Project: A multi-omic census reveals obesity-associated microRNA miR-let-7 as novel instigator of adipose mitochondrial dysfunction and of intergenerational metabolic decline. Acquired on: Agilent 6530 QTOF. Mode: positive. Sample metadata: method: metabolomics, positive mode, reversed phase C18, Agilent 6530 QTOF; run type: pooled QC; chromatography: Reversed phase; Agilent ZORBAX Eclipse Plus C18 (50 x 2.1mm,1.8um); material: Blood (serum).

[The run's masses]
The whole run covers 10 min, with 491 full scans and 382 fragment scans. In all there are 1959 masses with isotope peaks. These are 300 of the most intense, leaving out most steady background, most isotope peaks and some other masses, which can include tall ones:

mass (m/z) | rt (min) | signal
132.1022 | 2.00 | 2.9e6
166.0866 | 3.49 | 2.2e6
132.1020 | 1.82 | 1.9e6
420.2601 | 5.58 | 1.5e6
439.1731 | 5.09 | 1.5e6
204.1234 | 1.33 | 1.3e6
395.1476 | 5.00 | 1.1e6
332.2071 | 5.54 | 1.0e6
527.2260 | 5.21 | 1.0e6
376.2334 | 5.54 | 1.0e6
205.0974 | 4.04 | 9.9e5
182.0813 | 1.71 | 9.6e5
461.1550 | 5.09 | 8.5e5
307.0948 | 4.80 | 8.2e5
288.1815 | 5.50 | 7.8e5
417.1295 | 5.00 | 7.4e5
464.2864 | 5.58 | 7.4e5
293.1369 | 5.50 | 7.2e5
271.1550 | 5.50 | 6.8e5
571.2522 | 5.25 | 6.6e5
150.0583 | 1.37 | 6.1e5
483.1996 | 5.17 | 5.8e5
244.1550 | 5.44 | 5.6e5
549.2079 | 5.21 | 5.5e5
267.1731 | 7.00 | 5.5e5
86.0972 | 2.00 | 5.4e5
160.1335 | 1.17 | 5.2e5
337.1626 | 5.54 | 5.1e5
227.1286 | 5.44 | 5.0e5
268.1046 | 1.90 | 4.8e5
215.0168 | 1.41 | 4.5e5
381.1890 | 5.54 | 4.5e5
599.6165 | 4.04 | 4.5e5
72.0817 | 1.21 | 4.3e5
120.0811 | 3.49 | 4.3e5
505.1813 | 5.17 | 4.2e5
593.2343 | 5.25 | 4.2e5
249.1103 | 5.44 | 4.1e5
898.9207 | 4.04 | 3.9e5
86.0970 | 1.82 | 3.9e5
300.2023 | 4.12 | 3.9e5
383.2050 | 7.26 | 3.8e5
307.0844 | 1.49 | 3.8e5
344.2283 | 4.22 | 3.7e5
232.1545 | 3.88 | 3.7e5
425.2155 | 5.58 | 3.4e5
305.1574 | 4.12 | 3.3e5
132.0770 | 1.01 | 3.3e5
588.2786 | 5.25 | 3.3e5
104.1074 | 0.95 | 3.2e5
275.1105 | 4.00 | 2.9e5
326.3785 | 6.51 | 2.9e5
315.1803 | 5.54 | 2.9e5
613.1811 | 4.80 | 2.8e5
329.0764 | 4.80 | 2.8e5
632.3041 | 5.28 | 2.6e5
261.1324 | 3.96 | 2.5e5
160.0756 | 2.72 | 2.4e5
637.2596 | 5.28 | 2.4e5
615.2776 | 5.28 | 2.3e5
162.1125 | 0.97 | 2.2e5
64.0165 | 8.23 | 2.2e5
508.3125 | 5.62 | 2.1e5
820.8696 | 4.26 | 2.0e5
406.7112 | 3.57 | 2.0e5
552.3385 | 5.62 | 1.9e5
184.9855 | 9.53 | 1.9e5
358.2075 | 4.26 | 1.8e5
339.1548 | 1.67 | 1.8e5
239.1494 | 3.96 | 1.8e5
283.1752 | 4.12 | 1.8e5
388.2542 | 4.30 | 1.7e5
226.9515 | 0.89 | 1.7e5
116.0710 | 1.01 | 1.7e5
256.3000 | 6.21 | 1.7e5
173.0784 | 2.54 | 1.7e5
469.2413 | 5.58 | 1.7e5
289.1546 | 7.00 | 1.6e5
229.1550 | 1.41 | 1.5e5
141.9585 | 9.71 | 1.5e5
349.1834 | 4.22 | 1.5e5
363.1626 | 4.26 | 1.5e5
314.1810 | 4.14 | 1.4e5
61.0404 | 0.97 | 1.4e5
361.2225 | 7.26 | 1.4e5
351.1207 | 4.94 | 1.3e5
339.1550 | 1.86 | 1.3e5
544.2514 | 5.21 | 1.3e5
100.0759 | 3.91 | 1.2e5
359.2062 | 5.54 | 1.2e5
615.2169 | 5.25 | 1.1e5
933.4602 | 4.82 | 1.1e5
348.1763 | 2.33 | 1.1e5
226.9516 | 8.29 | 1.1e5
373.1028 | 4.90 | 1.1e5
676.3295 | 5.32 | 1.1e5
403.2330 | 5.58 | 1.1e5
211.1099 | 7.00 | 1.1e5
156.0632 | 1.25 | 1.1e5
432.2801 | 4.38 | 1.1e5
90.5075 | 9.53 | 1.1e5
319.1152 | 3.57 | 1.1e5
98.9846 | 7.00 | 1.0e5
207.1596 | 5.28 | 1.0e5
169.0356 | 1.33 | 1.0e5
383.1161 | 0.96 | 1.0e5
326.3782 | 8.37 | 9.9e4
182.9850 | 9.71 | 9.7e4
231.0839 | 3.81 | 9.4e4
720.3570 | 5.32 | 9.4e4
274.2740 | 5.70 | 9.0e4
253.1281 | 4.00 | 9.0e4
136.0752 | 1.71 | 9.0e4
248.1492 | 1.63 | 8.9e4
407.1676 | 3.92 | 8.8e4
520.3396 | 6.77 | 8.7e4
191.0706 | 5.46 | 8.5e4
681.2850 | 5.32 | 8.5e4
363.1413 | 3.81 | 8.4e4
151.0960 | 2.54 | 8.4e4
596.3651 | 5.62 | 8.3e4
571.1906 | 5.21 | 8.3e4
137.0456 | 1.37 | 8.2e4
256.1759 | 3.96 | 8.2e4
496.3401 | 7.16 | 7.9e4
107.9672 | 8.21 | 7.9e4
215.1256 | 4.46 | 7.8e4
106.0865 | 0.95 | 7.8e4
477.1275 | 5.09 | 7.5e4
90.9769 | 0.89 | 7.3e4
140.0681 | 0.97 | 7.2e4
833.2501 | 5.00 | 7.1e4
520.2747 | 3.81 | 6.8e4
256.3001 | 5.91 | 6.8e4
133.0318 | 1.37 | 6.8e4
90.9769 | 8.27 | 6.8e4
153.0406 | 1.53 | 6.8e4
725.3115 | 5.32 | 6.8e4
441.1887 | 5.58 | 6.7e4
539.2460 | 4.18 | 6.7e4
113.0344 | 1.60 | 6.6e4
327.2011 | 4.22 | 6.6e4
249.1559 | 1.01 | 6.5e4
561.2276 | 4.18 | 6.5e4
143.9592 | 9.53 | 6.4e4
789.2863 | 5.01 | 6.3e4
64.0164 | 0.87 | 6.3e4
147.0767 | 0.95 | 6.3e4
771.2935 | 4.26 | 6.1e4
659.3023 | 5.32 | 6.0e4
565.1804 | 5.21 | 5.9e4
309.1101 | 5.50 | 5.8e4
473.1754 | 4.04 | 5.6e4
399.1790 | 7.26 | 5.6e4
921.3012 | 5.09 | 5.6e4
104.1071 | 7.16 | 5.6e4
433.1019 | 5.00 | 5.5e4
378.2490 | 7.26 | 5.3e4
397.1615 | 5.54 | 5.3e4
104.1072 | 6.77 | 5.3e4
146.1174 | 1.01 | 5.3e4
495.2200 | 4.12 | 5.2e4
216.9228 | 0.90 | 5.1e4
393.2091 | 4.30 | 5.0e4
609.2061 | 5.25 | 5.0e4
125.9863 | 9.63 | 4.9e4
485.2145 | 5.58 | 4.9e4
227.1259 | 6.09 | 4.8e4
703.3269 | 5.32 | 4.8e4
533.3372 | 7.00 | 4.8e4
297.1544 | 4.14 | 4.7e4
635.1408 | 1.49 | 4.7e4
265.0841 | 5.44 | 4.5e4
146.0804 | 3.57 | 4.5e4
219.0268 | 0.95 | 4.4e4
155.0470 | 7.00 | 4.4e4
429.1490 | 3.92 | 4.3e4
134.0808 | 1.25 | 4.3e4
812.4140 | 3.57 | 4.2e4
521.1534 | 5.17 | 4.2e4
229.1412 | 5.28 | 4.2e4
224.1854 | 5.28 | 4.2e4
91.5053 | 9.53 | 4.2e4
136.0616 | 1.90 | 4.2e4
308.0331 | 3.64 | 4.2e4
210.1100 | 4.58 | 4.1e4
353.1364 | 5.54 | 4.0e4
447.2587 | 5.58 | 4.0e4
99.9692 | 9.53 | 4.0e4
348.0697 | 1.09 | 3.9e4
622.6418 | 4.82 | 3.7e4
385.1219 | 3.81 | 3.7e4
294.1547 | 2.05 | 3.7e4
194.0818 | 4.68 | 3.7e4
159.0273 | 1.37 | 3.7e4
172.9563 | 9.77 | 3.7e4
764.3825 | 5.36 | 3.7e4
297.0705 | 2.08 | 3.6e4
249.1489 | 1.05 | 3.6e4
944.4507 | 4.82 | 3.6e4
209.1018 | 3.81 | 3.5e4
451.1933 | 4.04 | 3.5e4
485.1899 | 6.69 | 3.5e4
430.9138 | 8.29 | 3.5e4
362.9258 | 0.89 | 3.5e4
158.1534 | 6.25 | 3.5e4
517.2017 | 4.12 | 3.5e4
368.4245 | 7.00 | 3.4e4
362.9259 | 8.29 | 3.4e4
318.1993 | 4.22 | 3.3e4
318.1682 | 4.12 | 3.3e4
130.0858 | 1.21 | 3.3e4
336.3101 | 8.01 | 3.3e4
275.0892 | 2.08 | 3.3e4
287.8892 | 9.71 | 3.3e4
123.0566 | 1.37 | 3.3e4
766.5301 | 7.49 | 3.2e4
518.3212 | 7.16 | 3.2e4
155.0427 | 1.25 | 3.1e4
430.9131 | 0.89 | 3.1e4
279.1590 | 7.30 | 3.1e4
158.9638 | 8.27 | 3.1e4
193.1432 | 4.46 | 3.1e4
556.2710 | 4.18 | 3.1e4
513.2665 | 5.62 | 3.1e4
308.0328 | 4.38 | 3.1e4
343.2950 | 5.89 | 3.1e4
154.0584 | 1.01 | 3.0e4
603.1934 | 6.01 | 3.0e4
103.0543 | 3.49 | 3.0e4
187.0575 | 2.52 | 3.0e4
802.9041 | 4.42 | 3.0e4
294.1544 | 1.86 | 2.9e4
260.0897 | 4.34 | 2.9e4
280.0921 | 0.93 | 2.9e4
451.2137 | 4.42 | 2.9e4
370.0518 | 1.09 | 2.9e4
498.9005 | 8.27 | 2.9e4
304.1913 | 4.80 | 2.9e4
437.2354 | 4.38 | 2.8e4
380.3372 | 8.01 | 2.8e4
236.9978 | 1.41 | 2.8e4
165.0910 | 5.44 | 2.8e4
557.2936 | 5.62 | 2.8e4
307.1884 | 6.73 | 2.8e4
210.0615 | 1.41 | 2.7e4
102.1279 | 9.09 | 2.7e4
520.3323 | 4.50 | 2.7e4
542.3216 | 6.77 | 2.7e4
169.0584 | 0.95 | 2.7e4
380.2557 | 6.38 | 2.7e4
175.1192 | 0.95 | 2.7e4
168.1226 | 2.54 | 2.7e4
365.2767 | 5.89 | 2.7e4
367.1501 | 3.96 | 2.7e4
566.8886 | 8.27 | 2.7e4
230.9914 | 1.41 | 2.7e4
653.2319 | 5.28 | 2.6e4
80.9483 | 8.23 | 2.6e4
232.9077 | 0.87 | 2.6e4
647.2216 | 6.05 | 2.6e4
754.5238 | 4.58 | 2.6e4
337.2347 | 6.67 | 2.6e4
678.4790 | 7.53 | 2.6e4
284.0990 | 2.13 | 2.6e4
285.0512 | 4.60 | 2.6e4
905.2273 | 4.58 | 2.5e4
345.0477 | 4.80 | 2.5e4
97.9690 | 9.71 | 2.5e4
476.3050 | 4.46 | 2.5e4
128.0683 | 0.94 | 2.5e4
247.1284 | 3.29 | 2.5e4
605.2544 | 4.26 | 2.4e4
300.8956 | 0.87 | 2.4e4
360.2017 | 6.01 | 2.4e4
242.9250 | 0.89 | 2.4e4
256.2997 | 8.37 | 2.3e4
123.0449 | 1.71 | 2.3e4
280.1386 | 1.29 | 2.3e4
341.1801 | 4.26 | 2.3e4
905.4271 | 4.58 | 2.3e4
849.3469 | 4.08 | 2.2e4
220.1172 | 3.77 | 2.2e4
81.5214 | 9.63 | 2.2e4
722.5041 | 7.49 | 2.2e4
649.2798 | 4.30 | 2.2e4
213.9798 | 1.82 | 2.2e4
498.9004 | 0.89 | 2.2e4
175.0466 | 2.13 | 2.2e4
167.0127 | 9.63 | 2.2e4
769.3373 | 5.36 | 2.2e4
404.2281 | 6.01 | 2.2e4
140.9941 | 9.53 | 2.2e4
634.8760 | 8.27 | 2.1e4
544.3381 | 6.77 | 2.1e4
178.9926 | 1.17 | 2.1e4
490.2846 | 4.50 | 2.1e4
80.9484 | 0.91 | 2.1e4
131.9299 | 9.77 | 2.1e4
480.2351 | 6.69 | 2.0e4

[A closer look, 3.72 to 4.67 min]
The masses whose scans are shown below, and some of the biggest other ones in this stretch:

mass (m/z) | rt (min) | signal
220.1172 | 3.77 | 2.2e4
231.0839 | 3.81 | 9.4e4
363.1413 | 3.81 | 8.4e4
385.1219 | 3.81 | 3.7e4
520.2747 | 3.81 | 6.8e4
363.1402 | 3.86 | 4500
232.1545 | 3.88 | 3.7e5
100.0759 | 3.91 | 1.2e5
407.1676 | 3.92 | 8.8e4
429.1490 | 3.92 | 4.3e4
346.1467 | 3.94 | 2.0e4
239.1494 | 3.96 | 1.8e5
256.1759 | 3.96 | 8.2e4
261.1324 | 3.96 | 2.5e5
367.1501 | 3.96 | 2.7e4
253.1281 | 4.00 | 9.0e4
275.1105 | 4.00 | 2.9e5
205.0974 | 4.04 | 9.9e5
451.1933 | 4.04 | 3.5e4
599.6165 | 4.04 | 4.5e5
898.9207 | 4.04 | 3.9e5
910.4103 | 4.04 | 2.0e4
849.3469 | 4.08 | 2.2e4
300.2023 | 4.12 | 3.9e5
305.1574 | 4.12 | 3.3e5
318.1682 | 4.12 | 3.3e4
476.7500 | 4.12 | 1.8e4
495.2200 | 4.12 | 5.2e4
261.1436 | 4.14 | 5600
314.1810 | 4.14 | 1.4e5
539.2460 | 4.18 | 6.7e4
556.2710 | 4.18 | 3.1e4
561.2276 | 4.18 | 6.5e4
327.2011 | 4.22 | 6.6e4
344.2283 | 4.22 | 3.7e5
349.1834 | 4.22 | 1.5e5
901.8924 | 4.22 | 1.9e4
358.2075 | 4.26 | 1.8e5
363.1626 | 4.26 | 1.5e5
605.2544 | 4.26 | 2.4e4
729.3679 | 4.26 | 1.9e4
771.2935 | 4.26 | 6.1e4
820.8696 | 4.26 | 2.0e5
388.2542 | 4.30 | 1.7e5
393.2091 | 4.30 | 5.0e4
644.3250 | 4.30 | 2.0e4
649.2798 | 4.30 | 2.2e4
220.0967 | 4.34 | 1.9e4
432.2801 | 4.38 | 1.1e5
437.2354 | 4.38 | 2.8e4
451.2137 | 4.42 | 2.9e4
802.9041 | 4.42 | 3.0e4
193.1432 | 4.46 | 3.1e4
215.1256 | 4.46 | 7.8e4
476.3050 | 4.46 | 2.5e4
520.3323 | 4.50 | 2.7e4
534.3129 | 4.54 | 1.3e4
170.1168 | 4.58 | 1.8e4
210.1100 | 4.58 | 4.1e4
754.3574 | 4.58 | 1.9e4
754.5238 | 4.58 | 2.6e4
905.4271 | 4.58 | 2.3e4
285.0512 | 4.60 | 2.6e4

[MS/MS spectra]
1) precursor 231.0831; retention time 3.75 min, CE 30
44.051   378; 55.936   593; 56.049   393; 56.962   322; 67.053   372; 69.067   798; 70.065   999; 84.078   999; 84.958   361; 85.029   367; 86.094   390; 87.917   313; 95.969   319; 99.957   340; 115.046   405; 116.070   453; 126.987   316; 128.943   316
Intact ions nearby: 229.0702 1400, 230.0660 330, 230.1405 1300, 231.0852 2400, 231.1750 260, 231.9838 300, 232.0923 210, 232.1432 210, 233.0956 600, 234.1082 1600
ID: Low-mass fragments fit 56.049 C3H6N+.

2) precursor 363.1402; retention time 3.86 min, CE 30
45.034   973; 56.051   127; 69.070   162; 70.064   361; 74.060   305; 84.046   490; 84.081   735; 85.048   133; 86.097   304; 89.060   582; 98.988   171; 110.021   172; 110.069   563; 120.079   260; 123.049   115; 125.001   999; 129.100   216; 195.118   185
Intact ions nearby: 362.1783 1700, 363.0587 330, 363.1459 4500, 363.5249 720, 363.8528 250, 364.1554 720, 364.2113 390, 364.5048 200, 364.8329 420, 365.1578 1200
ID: Low-mass fragments fit 89.060 C4H9O2+, 86.097 C5H12N+, 84.081 C5H10N+, 74.060 C3H8NO+, 69.070 C5H9+, 45.034 C2H5O+. Often a marker: 89.060 (polyethylene glycol unit), 86.097 (leucine or isoleucine immonium), 84.081 (lysine or pipecolate immonium); isomers are possible.

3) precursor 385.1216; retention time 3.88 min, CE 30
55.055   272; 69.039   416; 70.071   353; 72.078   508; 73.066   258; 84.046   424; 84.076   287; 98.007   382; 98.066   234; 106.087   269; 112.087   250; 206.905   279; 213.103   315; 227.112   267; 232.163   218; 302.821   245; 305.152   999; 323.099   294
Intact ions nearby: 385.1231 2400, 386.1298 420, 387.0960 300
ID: Low-mass fragments fit 112.087 C5H10N3+, 106.087 C4H12NO2+, 55.055 C4H7+.

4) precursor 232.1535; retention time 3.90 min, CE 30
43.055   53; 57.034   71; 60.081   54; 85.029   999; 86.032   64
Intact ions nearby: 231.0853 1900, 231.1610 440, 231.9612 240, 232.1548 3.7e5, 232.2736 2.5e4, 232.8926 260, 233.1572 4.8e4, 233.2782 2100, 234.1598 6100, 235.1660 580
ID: [M+H]+ of CAR 4:0, C11H21NO4; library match, given at the level the spectrum supports. Branching and the place of the chain on the backbone are not determined.
Assigned peaks: 43.055 C3H7+ | 57.034 C3H5O+ | 60.081 C3H10N+ | 85.029 C4H5O2+

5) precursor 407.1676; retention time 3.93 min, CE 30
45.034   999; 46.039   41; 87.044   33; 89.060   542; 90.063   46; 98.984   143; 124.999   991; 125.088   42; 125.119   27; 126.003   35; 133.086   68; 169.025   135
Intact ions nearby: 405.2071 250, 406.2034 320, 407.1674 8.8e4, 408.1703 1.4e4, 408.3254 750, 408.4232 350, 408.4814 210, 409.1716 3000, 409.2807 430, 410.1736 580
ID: Ion formula probably C14H32O11P+. This ion alone may not settle the call.
Assigned peaks: 45.034 C2H5O+ | 89.060 C4H9O2+ | 98.984 H4O4P+ | 124.999 C2H6O4P+ | 133.086 C6H13O3+

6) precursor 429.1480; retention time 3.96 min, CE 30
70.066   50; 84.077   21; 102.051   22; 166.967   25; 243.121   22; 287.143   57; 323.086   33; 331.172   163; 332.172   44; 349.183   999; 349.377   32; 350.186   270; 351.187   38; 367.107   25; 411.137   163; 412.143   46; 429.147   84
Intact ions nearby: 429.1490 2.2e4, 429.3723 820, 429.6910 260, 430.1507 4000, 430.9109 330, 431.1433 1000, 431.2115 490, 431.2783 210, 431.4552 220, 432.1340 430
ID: Likely formula C14H31O11P ([M+Na]+, ion C14H31NaO11P+). This ion alone may not settle the call.
Assigned peaks: 331.172 C14H28NaO7+ (loss of H3PO4) | 349.183 C14H30NaO8+ (loss of HPO3) | 429.147 C14H31NaO11P+ (precursor)

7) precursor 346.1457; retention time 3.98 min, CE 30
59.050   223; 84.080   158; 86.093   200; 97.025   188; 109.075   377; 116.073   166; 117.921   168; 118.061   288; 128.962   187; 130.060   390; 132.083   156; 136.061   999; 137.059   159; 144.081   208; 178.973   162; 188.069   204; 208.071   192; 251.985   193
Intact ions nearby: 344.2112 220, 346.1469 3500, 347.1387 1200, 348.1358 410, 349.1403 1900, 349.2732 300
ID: Low-mass fragments fit 144.081 C10H10N+.

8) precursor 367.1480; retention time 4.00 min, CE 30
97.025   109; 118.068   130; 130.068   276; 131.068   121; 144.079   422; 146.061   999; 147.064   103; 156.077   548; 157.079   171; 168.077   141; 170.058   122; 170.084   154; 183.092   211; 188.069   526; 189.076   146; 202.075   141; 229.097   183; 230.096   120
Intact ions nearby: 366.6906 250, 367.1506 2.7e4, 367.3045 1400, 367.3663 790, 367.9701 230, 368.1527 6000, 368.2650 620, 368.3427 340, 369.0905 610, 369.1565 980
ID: Ion formula probably C17H23N2O7+. The call may need more than this one scan.
Assigned peaks: 146.061 C9H8NO+ | 168.077 C9H12O3+• | 170.058 C8H10O4+• | 170.084 C11H10N2+• | 183.092 C12H11N2+ | 189.076 C8H13O5+ | 229.097 C13H13N2O2+

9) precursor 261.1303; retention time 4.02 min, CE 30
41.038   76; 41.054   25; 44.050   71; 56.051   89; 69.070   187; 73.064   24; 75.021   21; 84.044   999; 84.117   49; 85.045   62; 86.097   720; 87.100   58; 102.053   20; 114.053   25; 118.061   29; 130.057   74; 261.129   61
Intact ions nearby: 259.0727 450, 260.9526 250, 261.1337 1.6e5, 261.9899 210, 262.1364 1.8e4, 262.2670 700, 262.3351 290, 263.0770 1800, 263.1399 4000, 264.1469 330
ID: Low-mass fragments fit 84.044 C4H6NO+, 69.070 C5H9+, 44.050 C2H6N+, 41.038 C3H5+. Often a marker: 84.044 (glutamate or glutamine fragment); isomers are possible.

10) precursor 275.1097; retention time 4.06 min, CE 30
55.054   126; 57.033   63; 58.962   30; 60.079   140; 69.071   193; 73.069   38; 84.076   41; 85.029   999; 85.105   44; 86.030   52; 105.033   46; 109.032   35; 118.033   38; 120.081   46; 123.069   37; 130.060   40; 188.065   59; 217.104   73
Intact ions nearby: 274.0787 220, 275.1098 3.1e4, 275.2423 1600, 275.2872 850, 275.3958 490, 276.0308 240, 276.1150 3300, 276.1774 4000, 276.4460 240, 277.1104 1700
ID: Low-mass fragments fit 57.033 C3H5O+, 55.054 C4H7+.

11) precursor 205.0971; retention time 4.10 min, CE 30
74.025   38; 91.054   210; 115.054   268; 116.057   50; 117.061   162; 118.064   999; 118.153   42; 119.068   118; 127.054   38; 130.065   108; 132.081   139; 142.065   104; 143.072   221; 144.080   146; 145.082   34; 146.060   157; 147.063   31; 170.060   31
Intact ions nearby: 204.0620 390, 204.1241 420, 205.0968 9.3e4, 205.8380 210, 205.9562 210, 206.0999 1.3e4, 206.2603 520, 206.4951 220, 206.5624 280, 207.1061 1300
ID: Neutral formula C11H12N2O2 ([M+H]+); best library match Tryptophan, SMILES NC(Cc1c[nH]c2ccccc12)C(=O)O.
Assigned peaks: 74.025 C2H4NO2+ | 91.054 C7H7+ | 115.054 C9H7+ (loss of C2H6N2O2) | 118.064 C8H8N+ from *c1c[nH]c2ccccc12 | 127.054 C10H7+ (loss of CH6N2O2) | 130.065 C9H8N+ indolylmethyl (quinolinium) | 132.081 C9H10N+ from *Cc1c[nH]c2ccccc12 | 142.065 C10H8N+ (loss of CH5NO2) | 146.060 C9H8NO+ (loss of C2H5NO) | 170.060 C11H8NO+ (loss of H2O + NH3)

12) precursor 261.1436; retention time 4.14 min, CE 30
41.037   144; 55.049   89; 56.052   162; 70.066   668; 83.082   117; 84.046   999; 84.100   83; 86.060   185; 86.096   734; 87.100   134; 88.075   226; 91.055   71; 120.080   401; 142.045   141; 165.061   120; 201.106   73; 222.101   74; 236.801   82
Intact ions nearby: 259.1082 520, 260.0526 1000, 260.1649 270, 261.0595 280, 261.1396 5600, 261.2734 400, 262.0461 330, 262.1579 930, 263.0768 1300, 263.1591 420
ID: Ion formula probably C11H21N2O5+. This scan alone may not settle the call.

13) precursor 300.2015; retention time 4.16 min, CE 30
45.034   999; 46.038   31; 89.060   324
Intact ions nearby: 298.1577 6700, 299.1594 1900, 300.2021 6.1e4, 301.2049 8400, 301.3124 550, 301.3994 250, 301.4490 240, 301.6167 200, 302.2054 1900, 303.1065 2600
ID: [M+NH4]+ of C12H26O7, probably Hexaethylene glycol, OCCOCCOCCOCCOCCOCCO.
Assigned peaks: 45.034 C2H5O+ | 89.060 C4H9O2+ from *CCOCCO
Chance of each structure for C12H26O7 [M+NH4]+: Hexaethylene glycol, OCCOCCOCCOCCOCCOCCO 90% | not listed 10%

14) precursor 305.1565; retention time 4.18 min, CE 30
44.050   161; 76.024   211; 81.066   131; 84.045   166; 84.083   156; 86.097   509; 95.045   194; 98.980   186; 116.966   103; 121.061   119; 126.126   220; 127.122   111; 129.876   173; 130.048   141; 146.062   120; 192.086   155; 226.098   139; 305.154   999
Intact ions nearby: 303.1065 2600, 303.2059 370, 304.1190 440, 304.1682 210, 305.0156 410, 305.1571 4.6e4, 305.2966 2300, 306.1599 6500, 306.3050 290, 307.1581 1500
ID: Elutes with scan 13, and together they fit one molecule, C12H26O7, as [M+NH4]+ there and [M+Na]+ here. Without that clue: Low-mass fragments fit 86.097 C5H12N+, 84.045 C4H6NO+, 44.050 C2H6N+. Often a marker: 86.097 (leucine or isoleucine immonium), 84.045 (glutamate or glutamine fragment); isomers are possible.

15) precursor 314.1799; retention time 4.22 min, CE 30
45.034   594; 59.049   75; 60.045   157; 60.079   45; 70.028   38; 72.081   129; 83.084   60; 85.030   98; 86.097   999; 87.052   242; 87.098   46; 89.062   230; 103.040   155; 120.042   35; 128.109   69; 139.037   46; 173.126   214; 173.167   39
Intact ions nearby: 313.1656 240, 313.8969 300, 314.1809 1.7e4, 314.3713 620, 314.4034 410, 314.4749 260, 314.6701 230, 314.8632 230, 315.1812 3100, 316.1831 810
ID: Ranked ion formulas (unconfirmed): C12H28NO8+ 0.53. Assuming C12H28NO8+: fragment formulas: 103.040 C4H7O3+, 59.049 C3H7O+, 45.034 C2H5O+.

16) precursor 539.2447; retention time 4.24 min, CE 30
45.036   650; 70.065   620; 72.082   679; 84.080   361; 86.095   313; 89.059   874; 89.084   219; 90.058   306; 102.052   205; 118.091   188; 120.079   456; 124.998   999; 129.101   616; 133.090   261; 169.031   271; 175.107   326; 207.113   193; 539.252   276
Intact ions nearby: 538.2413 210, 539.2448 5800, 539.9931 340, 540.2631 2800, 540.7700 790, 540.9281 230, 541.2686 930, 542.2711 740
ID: Low-mass fragments fit 89.059 C4H9O2+, 84.080 C5H10N+, 70.065 C4H8N+. Often a marker: 89.059 (polyethylene glycol unit), 84.080 (lysine or pipecolate immonium), 70.065 (proline immonium); isomers are possible.

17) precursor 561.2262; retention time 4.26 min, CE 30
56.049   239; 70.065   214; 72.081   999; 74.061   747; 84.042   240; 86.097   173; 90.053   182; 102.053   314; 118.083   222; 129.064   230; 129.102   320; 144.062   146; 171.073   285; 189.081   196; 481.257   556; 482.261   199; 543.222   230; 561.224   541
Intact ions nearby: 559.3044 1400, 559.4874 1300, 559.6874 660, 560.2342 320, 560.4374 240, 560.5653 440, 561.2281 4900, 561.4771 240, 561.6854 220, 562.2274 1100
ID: Low-mass fragments fit 129.102 C6H13N2O+, 86.097 C5H12N+, 74.061 C3H8NO+, 72.081 C4H10N+, 70.065 C4H8N+. Often a marker: 86.097 (leucine or isoleucine immonium), 70.065 (proline immonium); isomers are possible.

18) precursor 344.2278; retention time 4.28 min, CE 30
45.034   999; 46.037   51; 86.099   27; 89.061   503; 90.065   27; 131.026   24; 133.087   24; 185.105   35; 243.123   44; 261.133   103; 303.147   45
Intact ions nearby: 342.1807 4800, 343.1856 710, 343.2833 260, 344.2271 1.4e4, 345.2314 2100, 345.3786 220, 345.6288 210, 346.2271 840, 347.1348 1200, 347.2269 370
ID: [M+NH4]+ of C14H30O8, probably heptaethylene glycol, OCCOCCOCCOCCOCCOCCOCCO. Likely class: Organooxygen compounds. This scan alone may not settle the call.
Assigned peaks: 45.034 C2H5O+ | 89.061 C4H9O2+ from *CCOCCO
Chance of each structure for C14H30O8 [M+NH4]+: heptaethylene glycol, OCCOCCOCCOCCOCCOCCOCCO 81% | not listed 19%

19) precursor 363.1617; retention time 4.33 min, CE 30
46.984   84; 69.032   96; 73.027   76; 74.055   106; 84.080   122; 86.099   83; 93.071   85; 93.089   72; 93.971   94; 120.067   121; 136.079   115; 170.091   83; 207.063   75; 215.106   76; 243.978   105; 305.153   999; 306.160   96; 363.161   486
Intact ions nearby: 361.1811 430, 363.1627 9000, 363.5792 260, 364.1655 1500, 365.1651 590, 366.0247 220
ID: Unknown.

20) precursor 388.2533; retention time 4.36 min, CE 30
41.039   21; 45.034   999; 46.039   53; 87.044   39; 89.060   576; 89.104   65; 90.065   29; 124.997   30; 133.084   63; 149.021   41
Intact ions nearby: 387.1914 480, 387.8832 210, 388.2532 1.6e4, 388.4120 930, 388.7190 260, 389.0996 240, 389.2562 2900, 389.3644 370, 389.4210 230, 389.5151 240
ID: Low-mass fragments fit 89.060 C4H9O2+, 45.034 C2H5O+. Often a marker: 89.060 (polyethylene glycol unit); isomers are possible.

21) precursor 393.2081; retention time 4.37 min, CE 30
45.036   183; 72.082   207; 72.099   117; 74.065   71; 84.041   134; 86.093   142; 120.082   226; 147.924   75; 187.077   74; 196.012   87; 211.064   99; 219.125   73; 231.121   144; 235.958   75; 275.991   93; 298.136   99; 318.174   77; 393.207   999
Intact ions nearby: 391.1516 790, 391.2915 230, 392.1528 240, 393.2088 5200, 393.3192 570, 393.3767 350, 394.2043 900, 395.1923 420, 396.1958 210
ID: Unassigned.

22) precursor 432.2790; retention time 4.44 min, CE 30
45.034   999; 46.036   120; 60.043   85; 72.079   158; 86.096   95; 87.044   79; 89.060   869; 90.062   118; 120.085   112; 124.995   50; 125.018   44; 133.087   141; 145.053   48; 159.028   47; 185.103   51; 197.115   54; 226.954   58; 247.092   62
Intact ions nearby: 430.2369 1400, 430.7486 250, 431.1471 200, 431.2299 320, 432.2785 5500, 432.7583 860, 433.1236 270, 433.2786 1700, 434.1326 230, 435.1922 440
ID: Tentatively Nonaethylene glycol, OCCOCCOCCOCCOCCOCCOCCOCCOCCO (C18H38O10, [M+NH4]+). The call may need more than this one scan.
Assigned peaks: 45.034 C2H5O+ | 87.044 C4H7O2+ | 89.060 C4H9O2+ | 159.028 C6H7O5+
Chance of each structure for C18H38O10 [M+NH4]+: Nonaethylene glycol, OCCOCCOCCOCCOCCOCCOCCOCCOCCO 52% | not listed 48%

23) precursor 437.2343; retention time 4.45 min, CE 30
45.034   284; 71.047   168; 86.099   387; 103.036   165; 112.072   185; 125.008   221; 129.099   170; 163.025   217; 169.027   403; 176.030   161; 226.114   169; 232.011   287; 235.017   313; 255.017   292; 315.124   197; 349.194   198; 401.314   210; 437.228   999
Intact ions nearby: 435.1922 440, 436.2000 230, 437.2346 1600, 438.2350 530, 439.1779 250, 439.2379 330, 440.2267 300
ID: Appears at about the same time as scan 22, and together they fit one molecule, C18H38O10, as [M+NH4]+ there and [M+Na]+ here. From this scan alone: Low-mass fragments fit 45.034 C2H5O+.

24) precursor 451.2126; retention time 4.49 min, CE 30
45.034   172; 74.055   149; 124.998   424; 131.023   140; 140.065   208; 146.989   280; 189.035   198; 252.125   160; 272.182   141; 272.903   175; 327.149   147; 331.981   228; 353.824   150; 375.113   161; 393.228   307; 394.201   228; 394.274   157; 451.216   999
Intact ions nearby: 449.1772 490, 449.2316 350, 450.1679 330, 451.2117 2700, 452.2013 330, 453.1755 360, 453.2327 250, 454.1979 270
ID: Low-mass fragments fit 45.034 C2H5O+.

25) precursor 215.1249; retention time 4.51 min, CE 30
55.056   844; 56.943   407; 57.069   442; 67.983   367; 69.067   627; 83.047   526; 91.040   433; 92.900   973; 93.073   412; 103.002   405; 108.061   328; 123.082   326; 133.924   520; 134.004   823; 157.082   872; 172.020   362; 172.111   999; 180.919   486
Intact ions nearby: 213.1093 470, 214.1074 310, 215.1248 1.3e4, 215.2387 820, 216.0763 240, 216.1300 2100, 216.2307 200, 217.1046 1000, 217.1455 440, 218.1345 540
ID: Ion formula probably C9H20NaO4+. This ion alone may not settle the call. Some main peaks are unassigned, so the spectrum may be mixed.

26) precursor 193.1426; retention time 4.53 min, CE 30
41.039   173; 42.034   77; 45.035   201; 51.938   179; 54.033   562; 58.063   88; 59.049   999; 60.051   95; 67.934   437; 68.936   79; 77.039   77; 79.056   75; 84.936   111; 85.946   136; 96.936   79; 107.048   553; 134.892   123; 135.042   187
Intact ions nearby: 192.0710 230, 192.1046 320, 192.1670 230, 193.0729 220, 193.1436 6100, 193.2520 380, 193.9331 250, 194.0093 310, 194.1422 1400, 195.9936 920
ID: Ion formula probably C9H21O4+. Some main peaks are unassigned, so the spectrum may be mixed.

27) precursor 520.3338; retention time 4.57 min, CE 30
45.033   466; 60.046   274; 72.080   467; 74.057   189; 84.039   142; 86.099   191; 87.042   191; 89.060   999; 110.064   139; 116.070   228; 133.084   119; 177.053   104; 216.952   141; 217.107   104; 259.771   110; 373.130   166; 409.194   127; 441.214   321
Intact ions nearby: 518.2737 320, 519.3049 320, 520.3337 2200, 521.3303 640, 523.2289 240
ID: Low-mass fragments fit 116.070 C5H10NO2+, 89.060 C4H9O2+, 72.080 C4H10N+, 45.033 C2H5O+. Often a marker: 89.060 (polyethylene glycol unit); isomers are possible.

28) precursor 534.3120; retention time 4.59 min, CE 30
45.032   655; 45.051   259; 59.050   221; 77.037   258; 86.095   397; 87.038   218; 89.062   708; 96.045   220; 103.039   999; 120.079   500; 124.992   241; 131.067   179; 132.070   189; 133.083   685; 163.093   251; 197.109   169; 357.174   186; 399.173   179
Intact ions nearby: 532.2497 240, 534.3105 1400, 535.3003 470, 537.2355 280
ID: Low-mass fragments fit 103.039 C4H7O3+, 96.045 C5H6NO+.

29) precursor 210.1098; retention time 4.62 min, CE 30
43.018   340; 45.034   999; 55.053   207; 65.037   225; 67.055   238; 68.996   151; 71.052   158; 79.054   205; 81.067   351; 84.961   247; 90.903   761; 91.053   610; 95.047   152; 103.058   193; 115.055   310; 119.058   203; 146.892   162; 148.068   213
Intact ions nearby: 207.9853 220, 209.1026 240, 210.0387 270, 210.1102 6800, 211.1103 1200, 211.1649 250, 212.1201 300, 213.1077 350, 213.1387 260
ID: Losses from the precursor: C5H7NO3 to 81.067. Low-mass fragments fit 67.055 C5H7+, 45.034 C2H5O+, 43.018 C2H3O+.

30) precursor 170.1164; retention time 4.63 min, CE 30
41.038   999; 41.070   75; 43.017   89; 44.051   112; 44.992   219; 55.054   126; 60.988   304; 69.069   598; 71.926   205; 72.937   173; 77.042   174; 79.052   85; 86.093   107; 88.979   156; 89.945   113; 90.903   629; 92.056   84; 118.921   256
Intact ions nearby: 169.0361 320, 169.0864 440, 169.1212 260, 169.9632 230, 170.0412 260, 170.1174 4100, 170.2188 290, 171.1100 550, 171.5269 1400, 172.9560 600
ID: Low-mass fragments fit 69.069 C5H9+, 55.054 C4H7+, 43.017 C2H3O+, 41.038 C3H5+.

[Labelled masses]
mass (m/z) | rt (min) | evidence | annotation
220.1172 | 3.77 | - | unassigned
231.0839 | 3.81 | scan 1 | unassigned
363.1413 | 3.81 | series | probably a PEG-type polymer or detergent, in a series with steps of C2H4O
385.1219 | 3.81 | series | probably a PEG-type polymer or detergent, in a series with steps of C2H4O
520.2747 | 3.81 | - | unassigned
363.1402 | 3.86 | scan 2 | unassigned
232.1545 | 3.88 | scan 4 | putatively CAR 4:0, C11H21NO4 [M+H]+
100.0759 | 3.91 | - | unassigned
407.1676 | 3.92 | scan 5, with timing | probably [M+H]+ of the molecule that gives 429.1490 (C14H31O11P), in a PEG-type series, so probably a contaminant
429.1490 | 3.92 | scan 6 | probably C14H31O11P [M+Na]+, in a PEG-type series, so probably a contaminant
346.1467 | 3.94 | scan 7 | unassigned
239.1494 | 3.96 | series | probably a PEG-type polymer or detergent, in a series with steps of C2H4O
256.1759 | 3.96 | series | probably a PEG-type polymer or detergent, in a series with steps of C2H4O
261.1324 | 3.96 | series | probably a PEG-type polymer or detergent, in a series with steps of C2H4O
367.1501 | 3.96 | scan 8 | tentatively C17H23N2O7+
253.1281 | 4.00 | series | probably a PEG-type polymer or detergent, in a series with steps of C2H4O
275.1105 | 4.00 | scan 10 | unassigned
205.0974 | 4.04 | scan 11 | putatively Tryptophan, C11H12N2O2 [M+H]+
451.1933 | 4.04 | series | probably a PEG-type polymer or detergent, in a series with steps of C2H4O
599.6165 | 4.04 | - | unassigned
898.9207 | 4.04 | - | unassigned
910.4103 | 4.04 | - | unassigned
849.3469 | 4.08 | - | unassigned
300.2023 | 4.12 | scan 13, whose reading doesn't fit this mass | probably a PEG-type polymer or detergent, in a series with steps of C2H4O
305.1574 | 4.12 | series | probably a PEG-type polymer or detergent, in a series with steps of C2H4O
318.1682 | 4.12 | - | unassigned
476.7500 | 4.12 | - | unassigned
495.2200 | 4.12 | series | probably a PEG-type polymer or detergent, in a series with steps of C2H4O
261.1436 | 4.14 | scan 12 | tentatively C11H21N2O5+
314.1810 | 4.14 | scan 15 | unassigned
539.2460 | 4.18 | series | probably a PEG-type polymer or detergent, in a series with steps of C2H4O
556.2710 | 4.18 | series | probably a PEG-type polymer or detergent, in a series with steps of C2H4O
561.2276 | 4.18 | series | probably a PEG-type polymer or detergent, in a series with steps of C2H4O
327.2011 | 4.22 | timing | probably [M+H]+ of the molecule that gives 344.2283 (likely heptaethylene glycol), usually a lab contaminant
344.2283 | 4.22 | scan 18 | likely heptaethylene glycol, C14H30O8 [M+NH4]+, usually a lab contaminant
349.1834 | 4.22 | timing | probably [M+Na]+ of the molecule that gives 344.2283 (likely heptaethylene glycol), usually a lab contaminant
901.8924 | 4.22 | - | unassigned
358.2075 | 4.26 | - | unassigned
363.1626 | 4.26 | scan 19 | unassigned
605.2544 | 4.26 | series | probably a PEG-type polymer or detergent, in a series with steps of C2H4O
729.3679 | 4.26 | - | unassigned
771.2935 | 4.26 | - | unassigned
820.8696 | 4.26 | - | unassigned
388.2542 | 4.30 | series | probably a PEG-type polymer or detergent, in a series with steps of C2H4O
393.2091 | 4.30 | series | probably a PEG-type polymer or detergent, in a series with steps of C2H4O
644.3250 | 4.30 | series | probably a PEG-type polymer or detergent, in a series with steps of C2H4O
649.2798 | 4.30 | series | probably a PEG-type polymer or detergent, in a series with steps of C2H4O
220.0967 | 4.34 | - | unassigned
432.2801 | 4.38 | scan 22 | tentatively Nonaethylene glycol, C18H38O10 [M+NH4]+, usually a lab contaminant
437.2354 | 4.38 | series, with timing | probably [M+Na]+ of the molecule that gives 432.2801 (tentatively Nonaethylene glycol), usually a lab contaminant
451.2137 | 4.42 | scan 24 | unassigned
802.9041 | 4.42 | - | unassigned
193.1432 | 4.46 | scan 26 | tentatively C9H21O4+ (the spectrum may be mixed)
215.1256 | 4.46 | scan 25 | tentatively C9H20NaO4+ (the spectrum may be mixed)
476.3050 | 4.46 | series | probably a PEG-type polymer or detergent, in a series with steps of C2H4O
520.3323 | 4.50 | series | probably a PEG-type polymer or detergent, in a series with steps of C2H4O
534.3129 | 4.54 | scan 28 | unassigned
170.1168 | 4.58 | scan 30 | unassigned
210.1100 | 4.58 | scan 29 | unassigned
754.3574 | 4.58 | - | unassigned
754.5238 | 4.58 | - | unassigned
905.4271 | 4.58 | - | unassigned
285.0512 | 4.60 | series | probably a PEG-type polymer or detergent, in a series with steps of C2H4O

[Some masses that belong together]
- At 3.92 min, 2 masses probably come from one molecule, C14H31O11P, in a PEG-type series, so probably a contaminant: 429.1490 [M+Na]+ and 407.1676 [M+H]+.
- At 4.22 min, 3 masses probably come from one molecule, likely heptaethylene glycol (C14H30O8), usually a lab contaminant: 344.2283 [M+NH4]+, 327.2011 [M+H]+ and 349.1834 [M+Na]+.
- At 4.38 min, 2 masses probably come from one molecule, tentatively Nonaethylene glycol (C18H38O10), usually a lab contaminant: 432.2801 [M+NH4]+ and 437.2354 [M+Na]+.